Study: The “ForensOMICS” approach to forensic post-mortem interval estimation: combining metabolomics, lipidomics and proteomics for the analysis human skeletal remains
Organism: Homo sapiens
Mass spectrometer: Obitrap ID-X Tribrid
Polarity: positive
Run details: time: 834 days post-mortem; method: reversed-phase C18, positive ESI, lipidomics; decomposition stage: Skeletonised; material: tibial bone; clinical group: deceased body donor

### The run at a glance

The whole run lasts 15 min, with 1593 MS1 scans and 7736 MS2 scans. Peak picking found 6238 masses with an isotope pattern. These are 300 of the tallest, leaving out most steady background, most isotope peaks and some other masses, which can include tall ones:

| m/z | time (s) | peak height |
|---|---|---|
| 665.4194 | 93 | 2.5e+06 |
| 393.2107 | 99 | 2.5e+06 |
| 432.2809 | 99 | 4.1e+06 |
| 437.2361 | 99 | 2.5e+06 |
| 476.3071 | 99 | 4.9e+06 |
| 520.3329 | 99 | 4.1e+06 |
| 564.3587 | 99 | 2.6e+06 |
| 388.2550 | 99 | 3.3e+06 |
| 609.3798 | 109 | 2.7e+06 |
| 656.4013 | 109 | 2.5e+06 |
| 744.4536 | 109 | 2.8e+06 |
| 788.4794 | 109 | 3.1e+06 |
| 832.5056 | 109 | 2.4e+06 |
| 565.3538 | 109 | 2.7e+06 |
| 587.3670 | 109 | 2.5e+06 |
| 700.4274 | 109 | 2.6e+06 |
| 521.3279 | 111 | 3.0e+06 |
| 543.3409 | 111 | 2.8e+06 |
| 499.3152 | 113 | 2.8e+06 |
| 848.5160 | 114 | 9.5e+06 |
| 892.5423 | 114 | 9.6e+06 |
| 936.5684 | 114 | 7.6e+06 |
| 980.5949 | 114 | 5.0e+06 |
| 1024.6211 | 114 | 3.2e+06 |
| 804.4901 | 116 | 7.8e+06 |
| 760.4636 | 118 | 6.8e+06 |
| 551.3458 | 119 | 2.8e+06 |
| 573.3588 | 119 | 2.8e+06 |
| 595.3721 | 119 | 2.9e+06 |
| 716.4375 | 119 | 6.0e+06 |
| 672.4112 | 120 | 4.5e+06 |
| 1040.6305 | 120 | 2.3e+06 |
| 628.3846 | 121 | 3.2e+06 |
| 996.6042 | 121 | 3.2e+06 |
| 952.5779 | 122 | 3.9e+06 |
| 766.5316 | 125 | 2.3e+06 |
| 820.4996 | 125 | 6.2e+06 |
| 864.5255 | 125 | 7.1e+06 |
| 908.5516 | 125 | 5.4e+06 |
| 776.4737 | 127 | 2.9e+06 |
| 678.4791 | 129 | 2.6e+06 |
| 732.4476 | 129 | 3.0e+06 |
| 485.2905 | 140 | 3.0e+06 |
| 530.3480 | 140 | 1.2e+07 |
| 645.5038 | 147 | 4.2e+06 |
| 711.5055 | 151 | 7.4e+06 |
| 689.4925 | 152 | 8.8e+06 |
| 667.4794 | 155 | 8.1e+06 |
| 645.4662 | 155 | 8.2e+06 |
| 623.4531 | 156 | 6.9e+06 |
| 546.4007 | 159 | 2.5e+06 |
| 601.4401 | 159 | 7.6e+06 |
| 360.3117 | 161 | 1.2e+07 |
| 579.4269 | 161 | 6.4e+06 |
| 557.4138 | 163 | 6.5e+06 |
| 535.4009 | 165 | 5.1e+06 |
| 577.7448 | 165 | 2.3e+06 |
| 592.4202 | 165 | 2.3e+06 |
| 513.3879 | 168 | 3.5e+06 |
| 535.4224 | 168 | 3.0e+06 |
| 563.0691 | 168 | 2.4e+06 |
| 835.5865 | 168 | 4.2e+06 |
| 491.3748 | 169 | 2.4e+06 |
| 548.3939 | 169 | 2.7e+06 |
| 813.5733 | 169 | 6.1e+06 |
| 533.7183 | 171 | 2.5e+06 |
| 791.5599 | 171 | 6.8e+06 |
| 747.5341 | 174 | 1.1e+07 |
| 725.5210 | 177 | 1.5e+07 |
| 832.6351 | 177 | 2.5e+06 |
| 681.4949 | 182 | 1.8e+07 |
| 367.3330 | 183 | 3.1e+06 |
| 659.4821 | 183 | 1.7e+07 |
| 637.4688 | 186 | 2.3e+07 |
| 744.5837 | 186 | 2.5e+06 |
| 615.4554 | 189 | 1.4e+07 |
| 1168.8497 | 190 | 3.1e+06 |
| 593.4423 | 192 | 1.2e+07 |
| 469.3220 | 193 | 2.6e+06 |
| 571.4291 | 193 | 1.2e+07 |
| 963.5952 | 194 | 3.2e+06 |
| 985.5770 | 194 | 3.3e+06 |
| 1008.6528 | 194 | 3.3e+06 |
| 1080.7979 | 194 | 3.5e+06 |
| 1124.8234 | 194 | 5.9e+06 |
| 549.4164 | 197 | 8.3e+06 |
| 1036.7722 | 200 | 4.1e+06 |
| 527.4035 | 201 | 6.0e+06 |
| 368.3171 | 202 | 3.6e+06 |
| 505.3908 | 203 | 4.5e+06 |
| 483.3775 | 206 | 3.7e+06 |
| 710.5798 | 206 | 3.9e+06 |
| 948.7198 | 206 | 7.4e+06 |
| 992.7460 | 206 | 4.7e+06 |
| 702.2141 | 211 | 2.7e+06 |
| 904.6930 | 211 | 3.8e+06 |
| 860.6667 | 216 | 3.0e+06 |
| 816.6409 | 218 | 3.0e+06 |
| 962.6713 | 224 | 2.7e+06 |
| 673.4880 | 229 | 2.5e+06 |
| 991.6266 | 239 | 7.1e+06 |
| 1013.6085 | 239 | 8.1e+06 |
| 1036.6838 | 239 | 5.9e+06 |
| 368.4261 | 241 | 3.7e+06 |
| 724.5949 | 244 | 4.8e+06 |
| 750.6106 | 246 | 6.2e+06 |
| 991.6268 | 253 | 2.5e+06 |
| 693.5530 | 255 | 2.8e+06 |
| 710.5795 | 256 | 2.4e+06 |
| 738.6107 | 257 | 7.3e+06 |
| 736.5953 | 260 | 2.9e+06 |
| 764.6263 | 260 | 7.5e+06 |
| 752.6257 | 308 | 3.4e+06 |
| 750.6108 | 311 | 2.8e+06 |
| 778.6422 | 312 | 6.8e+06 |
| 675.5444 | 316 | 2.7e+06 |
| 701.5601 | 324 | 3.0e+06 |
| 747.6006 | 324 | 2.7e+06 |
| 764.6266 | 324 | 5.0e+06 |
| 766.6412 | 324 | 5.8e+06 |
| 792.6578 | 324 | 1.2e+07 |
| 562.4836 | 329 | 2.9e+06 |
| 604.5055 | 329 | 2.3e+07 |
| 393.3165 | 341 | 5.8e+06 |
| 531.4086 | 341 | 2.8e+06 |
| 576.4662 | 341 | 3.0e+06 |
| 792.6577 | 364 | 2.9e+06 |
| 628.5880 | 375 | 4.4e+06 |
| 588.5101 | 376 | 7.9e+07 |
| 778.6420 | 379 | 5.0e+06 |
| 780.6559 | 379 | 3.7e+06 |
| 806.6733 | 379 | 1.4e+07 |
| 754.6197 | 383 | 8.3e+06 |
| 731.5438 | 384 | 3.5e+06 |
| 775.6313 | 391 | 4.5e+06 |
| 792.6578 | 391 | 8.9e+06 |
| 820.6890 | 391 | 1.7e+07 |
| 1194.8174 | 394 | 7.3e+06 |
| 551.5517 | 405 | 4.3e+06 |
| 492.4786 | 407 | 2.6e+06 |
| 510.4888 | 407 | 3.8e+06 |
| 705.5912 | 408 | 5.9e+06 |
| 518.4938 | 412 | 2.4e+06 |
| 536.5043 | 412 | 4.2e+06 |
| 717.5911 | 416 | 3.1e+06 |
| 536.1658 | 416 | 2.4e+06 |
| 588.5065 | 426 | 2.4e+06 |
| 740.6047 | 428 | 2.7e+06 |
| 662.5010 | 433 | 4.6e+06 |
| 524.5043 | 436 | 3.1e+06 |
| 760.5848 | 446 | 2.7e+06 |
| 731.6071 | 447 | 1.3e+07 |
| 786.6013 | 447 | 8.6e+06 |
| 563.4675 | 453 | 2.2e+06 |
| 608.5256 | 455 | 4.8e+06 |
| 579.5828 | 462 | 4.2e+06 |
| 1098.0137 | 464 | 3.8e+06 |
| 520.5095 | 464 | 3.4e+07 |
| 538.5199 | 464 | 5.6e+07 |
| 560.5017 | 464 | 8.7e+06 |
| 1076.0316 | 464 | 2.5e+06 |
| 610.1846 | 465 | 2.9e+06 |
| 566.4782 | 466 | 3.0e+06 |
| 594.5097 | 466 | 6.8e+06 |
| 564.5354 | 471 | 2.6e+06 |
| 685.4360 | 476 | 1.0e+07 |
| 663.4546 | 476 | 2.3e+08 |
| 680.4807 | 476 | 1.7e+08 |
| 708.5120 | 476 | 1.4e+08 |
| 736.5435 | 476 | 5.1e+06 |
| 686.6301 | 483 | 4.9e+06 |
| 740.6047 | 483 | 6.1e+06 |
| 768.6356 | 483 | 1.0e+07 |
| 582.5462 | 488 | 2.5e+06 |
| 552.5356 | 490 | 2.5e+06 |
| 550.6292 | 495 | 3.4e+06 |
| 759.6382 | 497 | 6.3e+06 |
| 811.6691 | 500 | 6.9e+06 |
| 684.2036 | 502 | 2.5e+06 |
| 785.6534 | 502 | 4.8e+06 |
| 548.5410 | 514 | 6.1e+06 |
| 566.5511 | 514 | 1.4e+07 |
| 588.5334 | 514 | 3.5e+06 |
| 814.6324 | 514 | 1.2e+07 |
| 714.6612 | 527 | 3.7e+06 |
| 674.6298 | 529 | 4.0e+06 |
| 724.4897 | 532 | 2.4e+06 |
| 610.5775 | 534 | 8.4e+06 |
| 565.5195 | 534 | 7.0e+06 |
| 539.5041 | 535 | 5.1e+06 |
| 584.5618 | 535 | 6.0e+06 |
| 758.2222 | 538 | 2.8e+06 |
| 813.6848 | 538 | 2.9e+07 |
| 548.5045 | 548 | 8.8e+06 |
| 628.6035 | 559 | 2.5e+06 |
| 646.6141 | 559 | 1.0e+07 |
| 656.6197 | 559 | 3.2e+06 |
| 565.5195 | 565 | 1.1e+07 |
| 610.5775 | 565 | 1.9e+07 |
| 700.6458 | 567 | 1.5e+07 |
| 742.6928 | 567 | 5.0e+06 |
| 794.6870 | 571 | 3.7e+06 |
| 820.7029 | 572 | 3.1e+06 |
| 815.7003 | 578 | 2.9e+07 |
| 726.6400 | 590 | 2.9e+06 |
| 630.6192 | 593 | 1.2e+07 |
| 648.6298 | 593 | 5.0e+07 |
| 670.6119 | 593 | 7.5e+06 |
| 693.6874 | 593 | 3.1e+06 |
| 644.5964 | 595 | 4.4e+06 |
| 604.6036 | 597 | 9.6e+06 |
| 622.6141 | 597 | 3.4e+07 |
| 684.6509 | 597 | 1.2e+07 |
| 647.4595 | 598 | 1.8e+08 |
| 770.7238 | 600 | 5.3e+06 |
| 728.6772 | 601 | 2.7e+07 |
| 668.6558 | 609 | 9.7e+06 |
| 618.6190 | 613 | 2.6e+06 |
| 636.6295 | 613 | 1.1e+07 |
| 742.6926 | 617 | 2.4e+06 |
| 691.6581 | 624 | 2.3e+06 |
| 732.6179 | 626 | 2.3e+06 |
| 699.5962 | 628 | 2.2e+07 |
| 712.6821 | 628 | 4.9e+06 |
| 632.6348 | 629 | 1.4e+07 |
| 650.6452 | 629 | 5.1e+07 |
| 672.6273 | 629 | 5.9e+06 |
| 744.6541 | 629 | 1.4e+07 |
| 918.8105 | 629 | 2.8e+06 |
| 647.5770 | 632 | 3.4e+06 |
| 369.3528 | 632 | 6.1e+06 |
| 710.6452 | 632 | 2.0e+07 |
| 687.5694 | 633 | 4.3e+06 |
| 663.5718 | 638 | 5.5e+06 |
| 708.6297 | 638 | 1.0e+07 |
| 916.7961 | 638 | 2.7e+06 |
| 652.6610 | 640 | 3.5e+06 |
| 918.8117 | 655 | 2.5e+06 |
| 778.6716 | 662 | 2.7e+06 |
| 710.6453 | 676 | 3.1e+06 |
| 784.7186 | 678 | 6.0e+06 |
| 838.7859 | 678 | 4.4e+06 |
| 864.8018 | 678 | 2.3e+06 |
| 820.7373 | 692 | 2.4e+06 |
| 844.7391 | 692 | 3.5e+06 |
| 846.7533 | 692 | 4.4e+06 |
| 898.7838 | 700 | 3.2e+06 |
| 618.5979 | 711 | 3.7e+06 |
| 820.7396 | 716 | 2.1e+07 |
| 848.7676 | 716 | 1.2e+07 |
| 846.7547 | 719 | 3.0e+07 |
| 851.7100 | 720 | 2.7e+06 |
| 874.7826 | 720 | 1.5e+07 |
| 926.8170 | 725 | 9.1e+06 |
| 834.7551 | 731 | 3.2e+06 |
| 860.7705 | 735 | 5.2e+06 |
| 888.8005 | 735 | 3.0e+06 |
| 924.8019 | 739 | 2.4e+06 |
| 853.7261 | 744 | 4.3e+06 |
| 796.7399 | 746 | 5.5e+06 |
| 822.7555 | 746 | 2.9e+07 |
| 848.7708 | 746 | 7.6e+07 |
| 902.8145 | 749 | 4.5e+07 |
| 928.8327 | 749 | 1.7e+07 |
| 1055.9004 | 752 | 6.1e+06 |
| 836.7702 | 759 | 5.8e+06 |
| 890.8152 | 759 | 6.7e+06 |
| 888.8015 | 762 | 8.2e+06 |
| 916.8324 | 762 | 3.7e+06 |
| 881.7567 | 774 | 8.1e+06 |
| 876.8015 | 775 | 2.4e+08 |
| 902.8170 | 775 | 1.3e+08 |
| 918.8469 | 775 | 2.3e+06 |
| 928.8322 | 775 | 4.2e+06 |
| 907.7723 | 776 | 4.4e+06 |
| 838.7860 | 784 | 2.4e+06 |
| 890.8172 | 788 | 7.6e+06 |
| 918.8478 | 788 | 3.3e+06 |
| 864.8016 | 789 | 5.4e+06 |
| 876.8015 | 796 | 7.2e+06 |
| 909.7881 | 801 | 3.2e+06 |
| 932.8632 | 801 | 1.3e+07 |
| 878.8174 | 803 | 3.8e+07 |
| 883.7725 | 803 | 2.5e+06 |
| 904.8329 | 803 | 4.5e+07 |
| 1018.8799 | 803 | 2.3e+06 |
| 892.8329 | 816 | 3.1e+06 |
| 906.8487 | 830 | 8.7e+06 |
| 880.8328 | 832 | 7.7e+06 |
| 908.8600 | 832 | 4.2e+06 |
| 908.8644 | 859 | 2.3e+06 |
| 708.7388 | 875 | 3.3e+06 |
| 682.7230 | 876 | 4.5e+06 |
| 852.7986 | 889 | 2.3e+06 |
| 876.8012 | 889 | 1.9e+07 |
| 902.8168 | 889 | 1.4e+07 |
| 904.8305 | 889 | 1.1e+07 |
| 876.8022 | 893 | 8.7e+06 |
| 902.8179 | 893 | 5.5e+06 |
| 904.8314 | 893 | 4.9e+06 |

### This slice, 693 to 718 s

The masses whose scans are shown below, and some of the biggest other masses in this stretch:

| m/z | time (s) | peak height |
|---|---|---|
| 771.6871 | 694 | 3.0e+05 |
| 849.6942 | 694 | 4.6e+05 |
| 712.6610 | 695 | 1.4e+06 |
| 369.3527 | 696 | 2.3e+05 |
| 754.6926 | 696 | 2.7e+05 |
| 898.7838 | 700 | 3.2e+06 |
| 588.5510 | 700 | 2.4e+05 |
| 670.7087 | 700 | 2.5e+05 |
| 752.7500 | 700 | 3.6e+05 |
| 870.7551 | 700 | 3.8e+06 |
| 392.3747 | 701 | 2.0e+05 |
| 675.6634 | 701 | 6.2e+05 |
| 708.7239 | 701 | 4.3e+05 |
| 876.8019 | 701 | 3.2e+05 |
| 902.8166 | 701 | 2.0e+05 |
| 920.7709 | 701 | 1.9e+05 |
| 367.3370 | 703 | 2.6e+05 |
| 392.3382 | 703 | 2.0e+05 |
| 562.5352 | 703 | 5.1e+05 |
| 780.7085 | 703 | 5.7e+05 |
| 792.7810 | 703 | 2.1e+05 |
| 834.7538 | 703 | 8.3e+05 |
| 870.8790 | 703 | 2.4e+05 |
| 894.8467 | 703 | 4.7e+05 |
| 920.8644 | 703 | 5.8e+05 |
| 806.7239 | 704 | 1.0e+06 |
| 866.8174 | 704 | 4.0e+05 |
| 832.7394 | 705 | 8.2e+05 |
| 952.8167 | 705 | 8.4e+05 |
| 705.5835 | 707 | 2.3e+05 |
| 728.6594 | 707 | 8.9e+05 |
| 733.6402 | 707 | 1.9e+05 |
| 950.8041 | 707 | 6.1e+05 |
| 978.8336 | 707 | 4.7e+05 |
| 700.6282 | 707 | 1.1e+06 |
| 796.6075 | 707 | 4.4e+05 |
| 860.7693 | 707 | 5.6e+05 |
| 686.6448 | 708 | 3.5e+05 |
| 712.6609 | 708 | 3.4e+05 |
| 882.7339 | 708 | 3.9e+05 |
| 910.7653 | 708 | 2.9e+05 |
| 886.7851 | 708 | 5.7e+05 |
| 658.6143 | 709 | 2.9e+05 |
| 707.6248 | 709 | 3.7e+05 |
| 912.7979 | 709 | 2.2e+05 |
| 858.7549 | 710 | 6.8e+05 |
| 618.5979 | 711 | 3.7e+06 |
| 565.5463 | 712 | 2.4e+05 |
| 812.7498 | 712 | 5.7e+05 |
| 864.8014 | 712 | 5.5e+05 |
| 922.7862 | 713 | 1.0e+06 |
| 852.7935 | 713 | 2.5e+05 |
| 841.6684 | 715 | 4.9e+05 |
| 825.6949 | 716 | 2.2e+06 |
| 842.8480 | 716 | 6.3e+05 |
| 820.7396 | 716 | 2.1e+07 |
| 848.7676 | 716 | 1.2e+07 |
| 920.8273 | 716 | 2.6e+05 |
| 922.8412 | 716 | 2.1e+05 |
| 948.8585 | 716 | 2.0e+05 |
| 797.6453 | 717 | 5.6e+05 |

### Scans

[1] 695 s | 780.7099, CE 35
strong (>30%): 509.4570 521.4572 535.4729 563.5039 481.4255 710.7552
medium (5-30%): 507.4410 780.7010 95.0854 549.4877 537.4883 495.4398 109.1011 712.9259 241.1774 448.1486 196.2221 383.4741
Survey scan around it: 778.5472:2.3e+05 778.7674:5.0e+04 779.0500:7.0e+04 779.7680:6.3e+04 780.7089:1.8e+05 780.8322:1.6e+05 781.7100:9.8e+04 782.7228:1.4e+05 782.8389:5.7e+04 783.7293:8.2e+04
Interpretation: Level 3: TG 45:1 | C48H90O6 | [M+NH4]+.
Peak assignments:
  780.7010: C48H94NO6+ (precursor)
  563.5039: C36H67O4+
  549.4877: C35H65O4+
  537.4883: C34H65O4+
  535.4729: C34H63O4+
  521.4572: C33H61O4+
  509.4570: C32H61O4+
  507.4410: C32H59O4+
  495.4398: C31H59O4+
  481.4255: C30H57O4+
  109.1011: C8H13+
  95.0854: C7H11+

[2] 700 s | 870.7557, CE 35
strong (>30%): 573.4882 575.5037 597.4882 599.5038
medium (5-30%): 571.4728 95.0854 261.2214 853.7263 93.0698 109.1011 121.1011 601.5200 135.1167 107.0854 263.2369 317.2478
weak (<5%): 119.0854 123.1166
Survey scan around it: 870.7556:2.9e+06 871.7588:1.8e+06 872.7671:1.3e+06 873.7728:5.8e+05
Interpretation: Lipid: TG 52:5 (C55H96O6, [M+NH4]+).
Peak assignments:
  853.7263: C55H97O6+ (NH3 lost)
  601.5200: C39H69O4+
  599.5038: C39H67O4+
  597.4882: C39H65O4+
  575.5037: C37H67O4+
  573.4882: C37H65O4+
  571.4728: C37H63O4+
  317.2478: C21H33O2+
  263.2369: C18H31O+
  261.2214: C18H29O+
  135.1167: C10H15+
  123.1166: C9H15+
  121.1011: C9H13+
  119.0854: C9H11+
  109.1011: C8H13+
  107.0854: C8H11+
  95.0854: C7H11+
  93.0698: C7H9+

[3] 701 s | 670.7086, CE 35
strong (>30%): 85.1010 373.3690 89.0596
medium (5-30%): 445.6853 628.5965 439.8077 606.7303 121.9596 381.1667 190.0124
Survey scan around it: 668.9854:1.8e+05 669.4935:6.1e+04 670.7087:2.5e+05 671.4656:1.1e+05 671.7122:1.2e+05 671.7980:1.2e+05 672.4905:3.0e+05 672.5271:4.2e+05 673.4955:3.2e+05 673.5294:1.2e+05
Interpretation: [M+NH4]+ of C43H88O3; a weak lead is Archaeol, CC(C)CCCC(C)CCCC(C)CCCC(C)CCOCC(CO)OCCC(C)CCCC(C)CCCC(C)CCCC(C)C or something close to it.

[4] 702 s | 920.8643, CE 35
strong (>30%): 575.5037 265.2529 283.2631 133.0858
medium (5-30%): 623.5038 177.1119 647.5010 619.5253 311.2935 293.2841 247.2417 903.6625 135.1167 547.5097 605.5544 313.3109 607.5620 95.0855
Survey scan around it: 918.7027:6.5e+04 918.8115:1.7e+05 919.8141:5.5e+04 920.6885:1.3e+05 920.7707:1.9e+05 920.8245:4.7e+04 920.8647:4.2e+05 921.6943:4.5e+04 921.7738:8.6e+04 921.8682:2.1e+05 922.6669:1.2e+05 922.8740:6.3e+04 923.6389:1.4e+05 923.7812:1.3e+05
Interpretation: Best ion formula, uncertain: C58H114NO6+.
Peak assignments:
  547.5097: C36H67O3+
  313.3109: C20H41O2+
  311.2935: C20H39O2+
  293.2841: C20H37O+
  283.2631: C18H35O2+
  265.2529: C18H33O+
  247.2417: C18H31+
  135.1167: C10H15+
  95.0855: C7H11+

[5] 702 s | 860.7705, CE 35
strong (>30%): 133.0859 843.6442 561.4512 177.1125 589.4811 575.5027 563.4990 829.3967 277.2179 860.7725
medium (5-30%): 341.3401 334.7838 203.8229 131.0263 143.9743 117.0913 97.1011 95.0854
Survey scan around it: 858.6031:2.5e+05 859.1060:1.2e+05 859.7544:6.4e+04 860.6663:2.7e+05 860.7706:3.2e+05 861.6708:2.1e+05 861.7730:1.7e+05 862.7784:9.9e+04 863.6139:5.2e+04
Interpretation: Lipid: TG 51:3 (C54H98O6, [M+NH4]+).
Peak assignments:
  860.7725: C54H102NO6+ (precursor)
  589.4811: C37H65O5+
  575.5027: C37H67O4+
  561.4512: C35H61O5+
  341.3401: C22H45O2+
  117.0913: C6H13O2+
  97.1011: C7H13+
  95.0854: C7H11+

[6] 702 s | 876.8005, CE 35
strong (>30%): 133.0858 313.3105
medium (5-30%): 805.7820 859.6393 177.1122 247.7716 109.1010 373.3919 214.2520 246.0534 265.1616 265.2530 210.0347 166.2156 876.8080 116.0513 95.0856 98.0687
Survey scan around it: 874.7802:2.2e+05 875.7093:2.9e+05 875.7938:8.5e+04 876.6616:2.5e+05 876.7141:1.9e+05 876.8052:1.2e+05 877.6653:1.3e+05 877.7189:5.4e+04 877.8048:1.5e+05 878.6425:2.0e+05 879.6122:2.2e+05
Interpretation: Fragments with one fitting formula: 109.1010 C8H13+, 95.0856 C7H11+. Formula: undetermined. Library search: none. The spectrum may be mixed.

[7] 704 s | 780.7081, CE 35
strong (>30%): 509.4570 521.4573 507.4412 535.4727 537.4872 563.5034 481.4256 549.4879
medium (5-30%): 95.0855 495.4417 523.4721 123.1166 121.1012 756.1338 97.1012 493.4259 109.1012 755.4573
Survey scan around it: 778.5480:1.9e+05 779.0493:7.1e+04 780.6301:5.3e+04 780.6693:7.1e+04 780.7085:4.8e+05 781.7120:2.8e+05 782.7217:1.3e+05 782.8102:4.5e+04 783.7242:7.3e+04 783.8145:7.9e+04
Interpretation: Level 3: TG 45:1 | C48H90O6 | [M+NH4]+.
Peak assignments:
  563.5034: C36H67O4+
  549.4879: C35H65O4+
  537.4872: C34H65O4+
  535.4727: C34H63O4+
  523.4721: C33H63O4+
  521.4573: C33H61O4+
  509.4570: C32H61O4+
  507.4412: C32H59O4+
  495.4417: C31H59O4+
  493.4259: C31H57O4+
  481.4256: C30H57O4+
  123.1166: C9H15+
  121.1012: C9H13+
  109.1012: C8H13+
  97.1012: C7H13+
  95.0855: C7H11+

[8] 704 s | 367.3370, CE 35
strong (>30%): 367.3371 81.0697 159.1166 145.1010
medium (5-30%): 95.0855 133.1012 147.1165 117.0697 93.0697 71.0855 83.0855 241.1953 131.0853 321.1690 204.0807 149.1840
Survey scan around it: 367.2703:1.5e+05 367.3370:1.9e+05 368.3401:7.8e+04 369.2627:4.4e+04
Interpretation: Likely 7alpha-Hydroxycholesterol, CC(C)CCCC(C)C1CCC2C3C(O)C=C4CC(O)CCC4(C)C3CCC12C or a close isomer (C27H46O2, [M+H-2H2O]+).
Structure candidates for C27H46O2 [M+H-2H2O]+, most likely first:
  7alpha-Hydroxycholesterol, CC(C)CCCC(C)C1CCC2C3C(O)C=C4CC(O)CCC4(C)C3CCC12C 0.39
  4beta-hydroxy-cholesterol (LMST01010014), CC(C)CCCC(C)C1CCC2C3CC=C4C(O)C(O)CCC4(C)C3CCC12C 0.17
  CC(C)CCCC(C)C1CCC2C3C=CC4(O)CC(O)CCC4(C)C3CCC12C 0.07
  CC(C)CCCC(C)C1CCC2C3CC(O)C4=CC(O)CCC4(C)C3CCC12C 0.07
  something else 0.30
Peak assignments:
  367.3371: C27H43+ (precursor)
  241.1953: C18H25+ (C9H18 lost)
  159.1166: C12H15+
  147.1165: C11H15+
  145.1010: C11H13+
  131.0853: C10H11+
  117.0697: C9H9+
  95.0855: C7H11+
  93.0697: C7H9+
  83.0855: C6H11+
  81.0697: C6H9+
  71.0855: C5H11+

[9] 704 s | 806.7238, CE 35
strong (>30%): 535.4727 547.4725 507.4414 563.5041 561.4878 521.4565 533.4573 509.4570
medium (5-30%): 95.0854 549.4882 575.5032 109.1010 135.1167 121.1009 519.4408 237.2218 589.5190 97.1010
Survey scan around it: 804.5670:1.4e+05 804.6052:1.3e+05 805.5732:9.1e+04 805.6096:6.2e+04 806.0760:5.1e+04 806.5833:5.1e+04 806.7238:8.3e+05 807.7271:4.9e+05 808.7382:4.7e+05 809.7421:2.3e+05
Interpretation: [M+NH4]+ of TG 47:2, C50H92O6 (rule-based lipid annotation).
Peak assignments:
  589.5190: C38H69O4+
  575.5032: C37H67O4+
  563.5041: C36H67O4+
  561.4878: C36H65O4+
  549.4882: C35H65O4+
  547.4725: C35H63O4+
  535.4727: C34H63O4+
  533.4573: C34H61O4+
  521.4565: C33H61O4+
  519.4408: C33H59O4+
  509.4570: C32H61O4+
  507.4414: C32H59O4+
  237.2218: C16H29O+
  135.1167: C10H15+
  121.1009: C9H13+
  109.1010: C8H13+
  97.1010: C7H13+
  95.0854: C7H11+

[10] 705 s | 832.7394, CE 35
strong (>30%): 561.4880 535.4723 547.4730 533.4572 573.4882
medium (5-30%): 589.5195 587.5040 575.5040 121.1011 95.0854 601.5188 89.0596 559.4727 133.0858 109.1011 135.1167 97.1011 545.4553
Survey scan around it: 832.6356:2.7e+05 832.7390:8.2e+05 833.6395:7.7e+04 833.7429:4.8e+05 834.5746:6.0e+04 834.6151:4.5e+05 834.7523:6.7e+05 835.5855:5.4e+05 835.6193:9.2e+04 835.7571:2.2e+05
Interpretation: Level 3: TG 49:3 | C52H94O6 | [M+NH4]+.
Peak assignments:
  601.5188: C39H69O4+
  589.5195: C38H69O4+
  587.5040: C38H67O4+
  575.5040: C37H67O4+
  573.4882: C37H65O4+
  561.4880: C36H65O4+
  559.4727: C36H63O4+
  547.4730: C35H63O4+
  545.4553: C35H61O4+
  535.4723: C34H63O4+
  533.4572: C34H61O4+
  135.1167: C10H15+
  121.1011: C9H13+
  109.1011: C8H13+
  97.1011: C7H13+
  95.0854: C7H11+

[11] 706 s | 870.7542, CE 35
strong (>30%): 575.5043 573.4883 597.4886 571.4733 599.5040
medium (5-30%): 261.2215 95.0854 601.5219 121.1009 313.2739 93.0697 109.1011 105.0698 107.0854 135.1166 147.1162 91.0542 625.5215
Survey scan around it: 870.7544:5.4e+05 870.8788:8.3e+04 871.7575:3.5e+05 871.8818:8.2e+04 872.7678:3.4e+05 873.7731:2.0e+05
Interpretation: Level 3: TG 52:5 | C55H96O6 | [M+NH4]+.
Peak assignments:
  599.5040: C39H67O4+
  597.4886: C39H65O4+
  575.5043: C37H67O4+
  573.4883: C37H65O4+
  571.4733: C37H63O4+
  313.2739: C19H37O3+
  261.2215: C18H29O+
  147.1162: C11H15+
  135.1166: C10H15+
  121.1009: C9H13+
  109.1011: C8H13+
  107.0854: C8H11+
  105.0698: C8H9+
  95.0854: C7H11+
  93.0697: C7H9+
  91.0542: C7H7+

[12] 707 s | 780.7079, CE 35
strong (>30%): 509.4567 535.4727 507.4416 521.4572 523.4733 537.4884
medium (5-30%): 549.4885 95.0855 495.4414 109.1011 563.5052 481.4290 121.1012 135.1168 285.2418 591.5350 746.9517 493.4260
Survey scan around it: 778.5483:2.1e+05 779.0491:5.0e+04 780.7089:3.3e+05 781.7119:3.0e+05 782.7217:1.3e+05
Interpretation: Level 3: TG 45:1 | C48H90O6 | [M+NH4]+.
Peak assignments:
  591.5350: C38H71O4+ (C10H23NO2 lost)
  563.5052: C36H67O4+
  549.4885: C35H65O4+
  537.4884: C34H65O4+
  535.4727: C34H63O4+
  523.4733: C33H63O4+
  521.4572: C33H61O4+
  509.4567: C32H61O4+
  507.4416: C32H59O4+
  495.4414: C31H59O4+
  493.4260: C31H57O4+
  285.2418: C17H33O3+
  135.1168: C10H15+
  121.1012: C9H13+
  109.1011: C8H13+
  95.0855: C7H11+

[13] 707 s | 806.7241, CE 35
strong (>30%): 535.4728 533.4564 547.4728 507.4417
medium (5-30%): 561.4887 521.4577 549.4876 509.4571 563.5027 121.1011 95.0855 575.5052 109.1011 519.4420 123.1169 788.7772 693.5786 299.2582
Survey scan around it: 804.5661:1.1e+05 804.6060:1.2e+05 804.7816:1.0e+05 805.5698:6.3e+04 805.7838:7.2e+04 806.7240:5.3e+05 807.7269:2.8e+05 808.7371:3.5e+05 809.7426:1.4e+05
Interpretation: [M+NH4]+ of TG 47:2, C50H92O6 (rule-based lipid annotation). Only the total of carbons and double bonds is known.
Peak assignments:
  575.5052: C37H67O4+
  563.5027: C36H67O4+
  561.4887: C36H65O4+
  549.4876: C35H65O4+
  547.4728: C35H63O4+
  535.4728: C34H63O4+
  533.4564: C34H61O4+
  521.4577: C33H61O4+
  519.4420: C33H59O4+
  509.4571: C32H61O4+
  507.4417: C32H59O4+
  299.2582: C18H35O3+
  123.1169: C9H15+
  121.1011: C9H13+
  109.1011: C8H13+
  95.0855: C7H11+

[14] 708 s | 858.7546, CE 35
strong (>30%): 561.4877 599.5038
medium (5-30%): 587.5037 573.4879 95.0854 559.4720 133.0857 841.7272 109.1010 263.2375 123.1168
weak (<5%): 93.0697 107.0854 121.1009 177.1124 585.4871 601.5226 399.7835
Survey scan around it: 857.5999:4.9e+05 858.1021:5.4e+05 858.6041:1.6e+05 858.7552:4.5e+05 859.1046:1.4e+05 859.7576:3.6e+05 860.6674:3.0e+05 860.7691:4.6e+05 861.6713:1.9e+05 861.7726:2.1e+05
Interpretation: [M+NH4]+ of TG 51:4, C54H96O6 (rule-based lipid annotation).
Peak assignments:
  841.7272: C54H97O6+ (NH3 lost)
  599.5038: C39H67O4+
  587.5037: C38H67O4+
  585.4871: C38H65O4+
  573.4879: C37H65O4+
  561.4877: C36H65O4+
  559.4720: C36H63O4+
  263.2375: C18H31O+
  123.1168: C9H15+
  121.1009: C9H13+
  109.1010: C8H13+
  107.0854: C8H11+
  95.0854: C7H11+
  93.0697: C7H9+

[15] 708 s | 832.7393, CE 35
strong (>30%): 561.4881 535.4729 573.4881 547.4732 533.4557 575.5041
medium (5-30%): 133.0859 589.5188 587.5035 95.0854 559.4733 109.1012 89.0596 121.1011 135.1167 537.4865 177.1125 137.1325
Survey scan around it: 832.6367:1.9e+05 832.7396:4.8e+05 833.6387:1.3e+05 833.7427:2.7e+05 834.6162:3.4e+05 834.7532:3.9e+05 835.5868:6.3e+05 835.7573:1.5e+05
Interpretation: [M+NH4]+ of TG 49:3, C52H94O6 (rule-based lipid annotation).
Peak assignments:
  589.5188: C38H69O4+
  587.5035: C38H67O4+
  575.5041: C37H67O4+
  573.4881: C37H65O4+
  561.4881: C36H65O4+
  559.4733: C36H63O4+
  547.4732: C35H63O4+
  537.4865: C34H65O4+
  535.4729: C34H63O4+
  533.4557: C34H61O4+
  137.1325: C10H17+
  135.1167: C10H15+
  121.1011: C9H13+
  109.1012: C8H13+
  95.0854: C7H11+

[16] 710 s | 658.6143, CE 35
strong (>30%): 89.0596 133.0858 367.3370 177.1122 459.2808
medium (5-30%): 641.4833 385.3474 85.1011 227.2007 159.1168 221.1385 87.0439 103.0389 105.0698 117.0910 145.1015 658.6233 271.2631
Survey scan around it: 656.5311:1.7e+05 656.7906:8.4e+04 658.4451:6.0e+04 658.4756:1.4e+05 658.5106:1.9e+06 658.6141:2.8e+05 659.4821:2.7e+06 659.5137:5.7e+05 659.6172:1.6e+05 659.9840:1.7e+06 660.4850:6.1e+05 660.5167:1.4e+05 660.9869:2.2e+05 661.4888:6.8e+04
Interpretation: Fragments with one fitting formula: 159.1168 C12H15+, 145.1015 C11H13+, 117.0910 C6H13O2+, 105.0698 C8H9+, 103.0389 C4H7O3+, 89.0596 C4H9O2+, 87.0439 C4H7O2+, 85.1011 C6H13+. Formula: undetermined. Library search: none. The spectrum may be mixed.

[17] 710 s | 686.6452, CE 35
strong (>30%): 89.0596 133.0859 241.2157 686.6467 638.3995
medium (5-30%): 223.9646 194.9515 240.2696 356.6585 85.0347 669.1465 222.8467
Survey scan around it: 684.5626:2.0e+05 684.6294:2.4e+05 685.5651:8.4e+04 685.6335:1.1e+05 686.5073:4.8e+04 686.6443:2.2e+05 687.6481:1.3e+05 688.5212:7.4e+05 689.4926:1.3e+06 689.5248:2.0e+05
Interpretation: Fragments with one fitting formula: 89.0596 C4H9O2+. Formula: undetermined. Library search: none.

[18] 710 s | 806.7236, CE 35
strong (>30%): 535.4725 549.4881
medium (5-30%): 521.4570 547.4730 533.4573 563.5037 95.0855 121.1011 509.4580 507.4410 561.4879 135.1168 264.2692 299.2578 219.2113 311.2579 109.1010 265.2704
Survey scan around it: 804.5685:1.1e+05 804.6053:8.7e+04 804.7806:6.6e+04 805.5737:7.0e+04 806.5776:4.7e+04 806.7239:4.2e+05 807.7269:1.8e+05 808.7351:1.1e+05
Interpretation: Lipid: TG 47:2 (C50H92O6, [M+NH4]+).
Peak assignments:
  563.5037: C36H67O4+
  561.4879: C36H65O4+
  549.4881: C35H65O4+
  547.4730: C35H63O4+
  535.4725: C34H63O4+
  533.4573: C34H61O4+
  521.4570: C33H61O4+
  509.4580: C32H61O4+
  507.4410: C32H59O4+
  311.2579: C19H35O3+
  299.2578: C18H35O3+
  264.2692: C18H34N+
  219.2113: C16H27+
  135.1168: C10H15+
  121.1011: C9H13+
  109.1010: C8H13+
  95.0855: C7H11+

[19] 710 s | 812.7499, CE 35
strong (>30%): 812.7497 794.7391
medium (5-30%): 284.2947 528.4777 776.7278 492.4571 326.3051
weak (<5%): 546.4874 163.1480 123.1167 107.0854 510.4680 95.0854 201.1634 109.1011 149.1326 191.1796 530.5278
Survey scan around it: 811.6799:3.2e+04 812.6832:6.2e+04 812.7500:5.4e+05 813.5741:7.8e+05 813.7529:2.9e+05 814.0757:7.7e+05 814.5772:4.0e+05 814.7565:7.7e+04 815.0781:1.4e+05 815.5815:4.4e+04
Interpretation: C53H98NO4+; most likely C53H97NO4 as [M+H]+. No structure assigned.
Structure candidates for C53H97NO4 [M+H]+, most likely first:
  CCCCCCCCCCCCCCCCCC(=O)NCC(O)C(O)C(O)CCC(C)C1CCC2(C)C1CCC1(C)C2CCC2C3(C)CCCC(C)(C)C3CCC21C (in silico) 0.15
  CCCCCCCCCCCCCCCCCC(=O)NC(CO)C(O)C(O)CCC(C)C1CCC2(C)C1CCC1(C)C2CCC2C3(C)CCCC(C)(C)C3CCC21C (in silico) 0.04
  something else 0.81
Peak assignments:
  812.7497: C53H98NO4+ (precursor)
  794.7391: C53H96NO3+ (H2O lost)
  776.7278: C53H94NO2+ (2 H2O lost)
  546.4874: C35H64NO3+
  530.5278: C36H68NO+
  528.4777: C35H62NO2+
  510.4680: C35H60NO+
  326.3051: C20H40NO2+
  284.2947: C18H38NO+
  201.1634: C15H21+
  191.1796: C14H23+
  163.1480: C12H19+
  149.1326: C11H17+
  123.1167: C9H15+
  109.1011: C8H13+
  107.0854: C8H11+
  95.0854: C7H11+

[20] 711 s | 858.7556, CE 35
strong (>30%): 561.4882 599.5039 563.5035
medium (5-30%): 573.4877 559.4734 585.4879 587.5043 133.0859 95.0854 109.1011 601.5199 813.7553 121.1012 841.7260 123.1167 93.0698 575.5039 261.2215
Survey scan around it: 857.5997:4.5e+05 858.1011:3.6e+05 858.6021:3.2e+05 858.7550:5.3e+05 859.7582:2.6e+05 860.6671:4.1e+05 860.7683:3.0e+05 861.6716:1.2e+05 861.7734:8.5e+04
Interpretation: [M+NH4]+ of TG 51:4, C54H96O6 (rule-based lipid annotation).
Peak assignments:
  841.7260: C54H97O6+ (NH3 lost)
  601.5199: C39H69O4+
  599.5039: C39H67O4+
  587.5043: C38H67O4+
  585.4879: C38H65O4+
  575.5039: C37H67O4+
  573.4877: C37H65O4+
  563.5035: C36H67O4+
  561.4882: C36H65O4+
  559.4734: C36H63O4+
  261.2215: C18H29O+
  123.1167: C9H15+
  121.1012: C9H13+
  109.1011: C8H13+
  95.0854: C7H11+
  93.0698: C7H9+

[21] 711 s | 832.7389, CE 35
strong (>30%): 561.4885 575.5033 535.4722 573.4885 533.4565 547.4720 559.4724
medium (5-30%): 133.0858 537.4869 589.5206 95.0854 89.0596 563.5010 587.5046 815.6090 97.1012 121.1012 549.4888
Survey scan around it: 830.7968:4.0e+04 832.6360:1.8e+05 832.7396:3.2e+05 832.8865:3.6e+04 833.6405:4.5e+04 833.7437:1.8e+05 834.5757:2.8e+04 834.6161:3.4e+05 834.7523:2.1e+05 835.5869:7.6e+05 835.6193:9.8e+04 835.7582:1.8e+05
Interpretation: Lipid: TG 49:3 (C52H94O6, [M+NH4]+).
Peak assignments:
  589.5206: C38H69O4+
  587.5046: C38H67O4+
  575.5033: C37H67O4+
  573.4885: C37H65O4+
  561.4885: C36H65O4+
  559.4724: C36H63O4+
  549.4888: C35H65O4+
  547.4720: C35H63O4+
  537.4869: C34H65O4+
  535.4722: C34H63O4+
  533.4565: C34H61O4+
  121.1012: C9H13+
  97.1012: C7H13+
  95.0854: C7H11+

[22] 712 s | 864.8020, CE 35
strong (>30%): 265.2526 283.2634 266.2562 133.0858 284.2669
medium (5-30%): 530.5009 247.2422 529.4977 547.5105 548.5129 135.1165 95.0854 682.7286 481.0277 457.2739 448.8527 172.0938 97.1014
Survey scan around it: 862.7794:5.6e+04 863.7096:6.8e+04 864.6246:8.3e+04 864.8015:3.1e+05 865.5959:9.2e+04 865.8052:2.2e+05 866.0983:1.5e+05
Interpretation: C54H106NO6+; most likely C54H102O6 as [M+NH4]+. No structure assigned.
Structure candidates for C54H102O6 [M+NH4]+, most likely first:
  CCCCCCCCC=CCCCCCCCC(=O)OC(CCCCCCCCC)CCCCCCCC(=O)OC(CCCCCCCCC)CCCCCCCC(=O)O 0.29
  something else 0.71
Peak assignments:
  283.2634: C18H35O2+
  265.2526: C18H33O+
  247.2422: C18H31+
  135.1165: C10H15+
  97.1014: C7H13+
  95.0854: C7H11+

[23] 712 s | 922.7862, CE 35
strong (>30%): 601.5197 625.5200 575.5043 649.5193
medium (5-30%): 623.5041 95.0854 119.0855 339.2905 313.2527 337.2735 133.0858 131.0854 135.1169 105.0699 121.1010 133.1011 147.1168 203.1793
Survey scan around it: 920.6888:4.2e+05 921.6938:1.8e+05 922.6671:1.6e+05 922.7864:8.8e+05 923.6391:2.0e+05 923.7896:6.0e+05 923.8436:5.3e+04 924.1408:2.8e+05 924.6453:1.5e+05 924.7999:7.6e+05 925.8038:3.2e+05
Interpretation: Lipid: TG 56:7 (C59H100O6, [M+NH4]+).
Peak assignments:
  649.5193: C43H69O4+
  625.5200: C41H69O4+
  623.5041: C41H67O4+
  601.5197: C39H69O4+
  575.5043: C37H67O4+
  337.2735: C21H37O3+
  313.2527: C22H33O+
  203.1793: C15H23+
  147.1168: C11H15+
  135.1169: C10H15+
  131.0854: C10H11+
  121.1010: C9H13+
  119.0855: C9H11+
  105.0699: C8H9+
  95.0854: C7H11+

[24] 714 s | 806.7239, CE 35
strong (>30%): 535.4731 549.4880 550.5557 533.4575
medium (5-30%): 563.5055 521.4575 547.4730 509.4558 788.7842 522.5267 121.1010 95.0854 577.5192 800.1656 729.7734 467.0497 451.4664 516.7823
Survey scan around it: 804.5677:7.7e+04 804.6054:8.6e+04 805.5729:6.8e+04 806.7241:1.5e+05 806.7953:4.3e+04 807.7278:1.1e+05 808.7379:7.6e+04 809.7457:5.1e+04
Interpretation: Composition C50H96NO6+; not identified further. Class: Glycerolipids.
Peak assignments:
  577.5192: C37H69O4+
  550.5557: C36H72NO2+
  549.4880: C35H65O4+
  547.4730: C35H63O4+
  535.4731: C34H63O4+
  533.4575: C34H61O4+
  521.4575: C33H61O4+
  509.4558: C32H61O4+
  121.1010: C9H13+
  95.0854: C7H11+

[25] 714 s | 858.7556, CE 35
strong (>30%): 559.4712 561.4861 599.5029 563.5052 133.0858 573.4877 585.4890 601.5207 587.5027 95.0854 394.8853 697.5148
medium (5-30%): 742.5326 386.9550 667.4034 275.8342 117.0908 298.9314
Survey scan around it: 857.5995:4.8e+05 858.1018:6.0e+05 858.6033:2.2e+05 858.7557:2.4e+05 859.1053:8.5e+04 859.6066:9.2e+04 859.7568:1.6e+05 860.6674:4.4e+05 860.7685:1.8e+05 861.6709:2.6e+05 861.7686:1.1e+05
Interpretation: C54H100NO6+; most likely C54H96O6 as [M+NH4]+. No structure assigned.
Peak assignments:
  601.5207: C39H69O4+
  599.5029: C39H67O4+
  587.5027: C38H67O4+
  585.4890: C38H65O4+
  573.4877: C37H65O4+
  563.5052: C36H67O4+
  561.4861: C36H65O4+
  559.4712: C36H63O4+
  117.0908: C6H13O2+
  95.0854: C7H11+

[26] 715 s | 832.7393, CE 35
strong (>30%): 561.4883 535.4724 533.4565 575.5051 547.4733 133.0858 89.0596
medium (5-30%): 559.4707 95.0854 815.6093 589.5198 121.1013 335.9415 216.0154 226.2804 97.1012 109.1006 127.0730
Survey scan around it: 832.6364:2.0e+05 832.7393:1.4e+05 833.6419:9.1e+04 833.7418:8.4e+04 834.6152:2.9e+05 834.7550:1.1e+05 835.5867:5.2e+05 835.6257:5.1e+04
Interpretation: Best ion formula, uncertain: C52H98NO6+.
Peak assignments:
  589.5198: C38H69O4+
  575.5051: C37H67O4+
  561.4883: C36H65O4+
  559.4707: C36H63O4+
  547.4733: C35H63O4+
  535.4724: C34H63O4+
  533.4565: C34H61O4+
  121.1013: C9H13+
  109.1006: C8H13+
  97.1012: C7H13+
  95.0854: C7H11+

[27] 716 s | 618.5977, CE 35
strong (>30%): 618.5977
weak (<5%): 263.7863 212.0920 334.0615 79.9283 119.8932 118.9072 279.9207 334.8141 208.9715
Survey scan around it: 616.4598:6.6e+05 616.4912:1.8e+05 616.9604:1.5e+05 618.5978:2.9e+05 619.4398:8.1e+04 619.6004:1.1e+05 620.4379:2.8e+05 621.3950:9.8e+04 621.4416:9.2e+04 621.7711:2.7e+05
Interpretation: Likely inorganic or metal-containing ion.

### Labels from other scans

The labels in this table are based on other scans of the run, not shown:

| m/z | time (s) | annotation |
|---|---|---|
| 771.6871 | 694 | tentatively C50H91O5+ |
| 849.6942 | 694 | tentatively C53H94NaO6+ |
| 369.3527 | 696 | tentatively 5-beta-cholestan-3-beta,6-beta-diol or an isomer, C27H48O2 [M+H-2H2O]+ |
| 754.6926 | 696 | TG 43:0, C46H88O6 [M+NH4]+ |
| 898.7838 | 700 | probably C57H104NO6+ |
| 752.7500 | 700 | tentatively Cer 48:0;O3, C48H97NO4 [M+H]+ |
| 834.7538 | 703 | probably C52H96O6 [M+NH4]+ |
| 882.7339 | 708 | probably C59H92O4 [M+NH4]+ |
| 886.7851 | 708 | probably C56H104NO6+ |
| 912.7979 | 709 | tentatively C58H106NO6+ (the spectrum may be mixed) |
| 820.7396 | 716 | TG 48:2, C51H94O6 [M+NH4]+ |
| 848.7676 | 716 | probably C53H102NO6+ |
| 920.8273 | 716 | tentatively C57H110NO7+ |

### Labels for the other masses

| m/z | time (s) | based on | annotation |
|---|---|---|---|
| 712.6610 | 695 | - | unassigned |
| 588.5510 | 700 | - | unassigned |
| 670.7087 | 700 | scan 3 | tentatively Archaeol or an isomer, C43H88O3 [M+NH4]+ |
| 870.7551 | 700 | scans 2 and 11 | TG 52:5, C55H96O6 [M+NH4]+ |
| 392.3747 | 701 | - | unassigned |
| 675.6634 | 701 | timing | probably [M+Na]+ of the molecule that gives 670.7087 (tentatively Archaeol or an isomer) |
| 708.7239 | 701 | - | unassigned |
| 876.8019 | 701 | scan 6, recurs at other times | unassigned (perhaps background, or a peak's tail) |
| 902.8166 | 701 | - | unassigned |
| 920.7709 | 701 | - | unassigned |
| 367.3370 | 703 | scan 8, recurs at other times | likely 7alpha-Hydroxycholesterol or an isomer, C27H46O2 [M+H-2H2O]+ (perhaps background, or a peak's tail) |
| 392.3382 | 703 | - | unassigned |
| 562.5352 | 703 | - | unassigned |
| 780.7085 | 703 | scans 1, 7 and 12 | TG 45:1, C48H90O6 [M+NH4]+ |
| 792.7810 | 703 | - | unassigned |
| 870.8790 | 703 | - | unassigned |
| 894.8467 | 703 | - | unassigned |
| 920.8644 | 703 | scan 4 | tentatively C58H114NO6+ |
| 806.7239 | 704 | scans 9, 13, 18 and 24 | TG 47:2, C50H92O6 [M+NH4]+ |
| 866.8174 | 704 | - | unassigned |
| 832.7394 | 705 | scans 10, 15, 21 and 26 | TG 49:3, C52H94O6 [M+NH4]+ |
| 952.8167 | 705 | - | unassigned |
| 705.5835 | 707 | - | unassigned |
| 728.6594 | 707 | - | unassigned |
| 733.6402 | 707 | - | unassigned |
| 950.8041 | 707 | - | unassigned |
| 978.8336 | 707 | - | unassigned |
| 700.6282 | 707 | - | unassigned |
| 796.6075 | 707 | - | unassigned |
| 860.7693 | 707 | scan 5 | TG 51:3, C54H98O6 [M+NH4]+ |
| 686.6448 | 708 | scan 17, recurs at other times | unassigned (perhaps background, or a peak's tail) |
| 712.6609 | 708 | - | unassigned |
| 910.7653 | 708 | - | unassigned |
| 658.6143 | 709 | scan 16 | unassigned |
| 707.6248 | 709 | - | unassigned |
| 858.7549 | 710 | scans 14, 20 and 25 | TG 51:4, C54H96O6 [M+NH4]+ |
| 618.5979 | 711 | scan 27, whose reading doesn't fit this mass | unassigned |
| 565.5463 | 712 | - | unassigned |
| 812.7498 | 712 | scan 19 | probably C53H97NO4 [M+H]+ |
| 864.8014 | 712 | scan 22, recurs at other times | probably C54H102O6 [M+NH4]+ (perhaps background, or a peak's tail) |
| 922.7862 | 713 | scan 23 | TG 56:7, C59H100O6 [M+NH4]+ |
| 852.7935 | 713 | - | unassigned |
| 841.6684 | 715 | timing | probably [M+K]+ of the molecule that gives 820.7396 (TG 48:2) |
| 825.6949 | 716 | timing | probably [M+Na]+ of the molecule that gives 820.7396 (TG 48:2) |
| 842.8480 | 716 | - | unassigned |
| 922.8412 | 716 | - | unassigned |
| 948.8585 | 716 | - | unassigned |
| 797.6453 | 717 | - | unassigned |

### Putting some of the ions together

- At 700 s, 2 masses probably come from one molecule, tentatively Archaeol or an isomer (C43H88O3): 670.7087 [M+NH4]+ and 675.6634 [M+Na]+.
- At 716 s, 3 masses probably come from one molecule, TG 48:2 (C51H94O6): 820.7396 [M+NH4]+, 825.6949 [M+Na]+ and 841.6684 [M+K]+.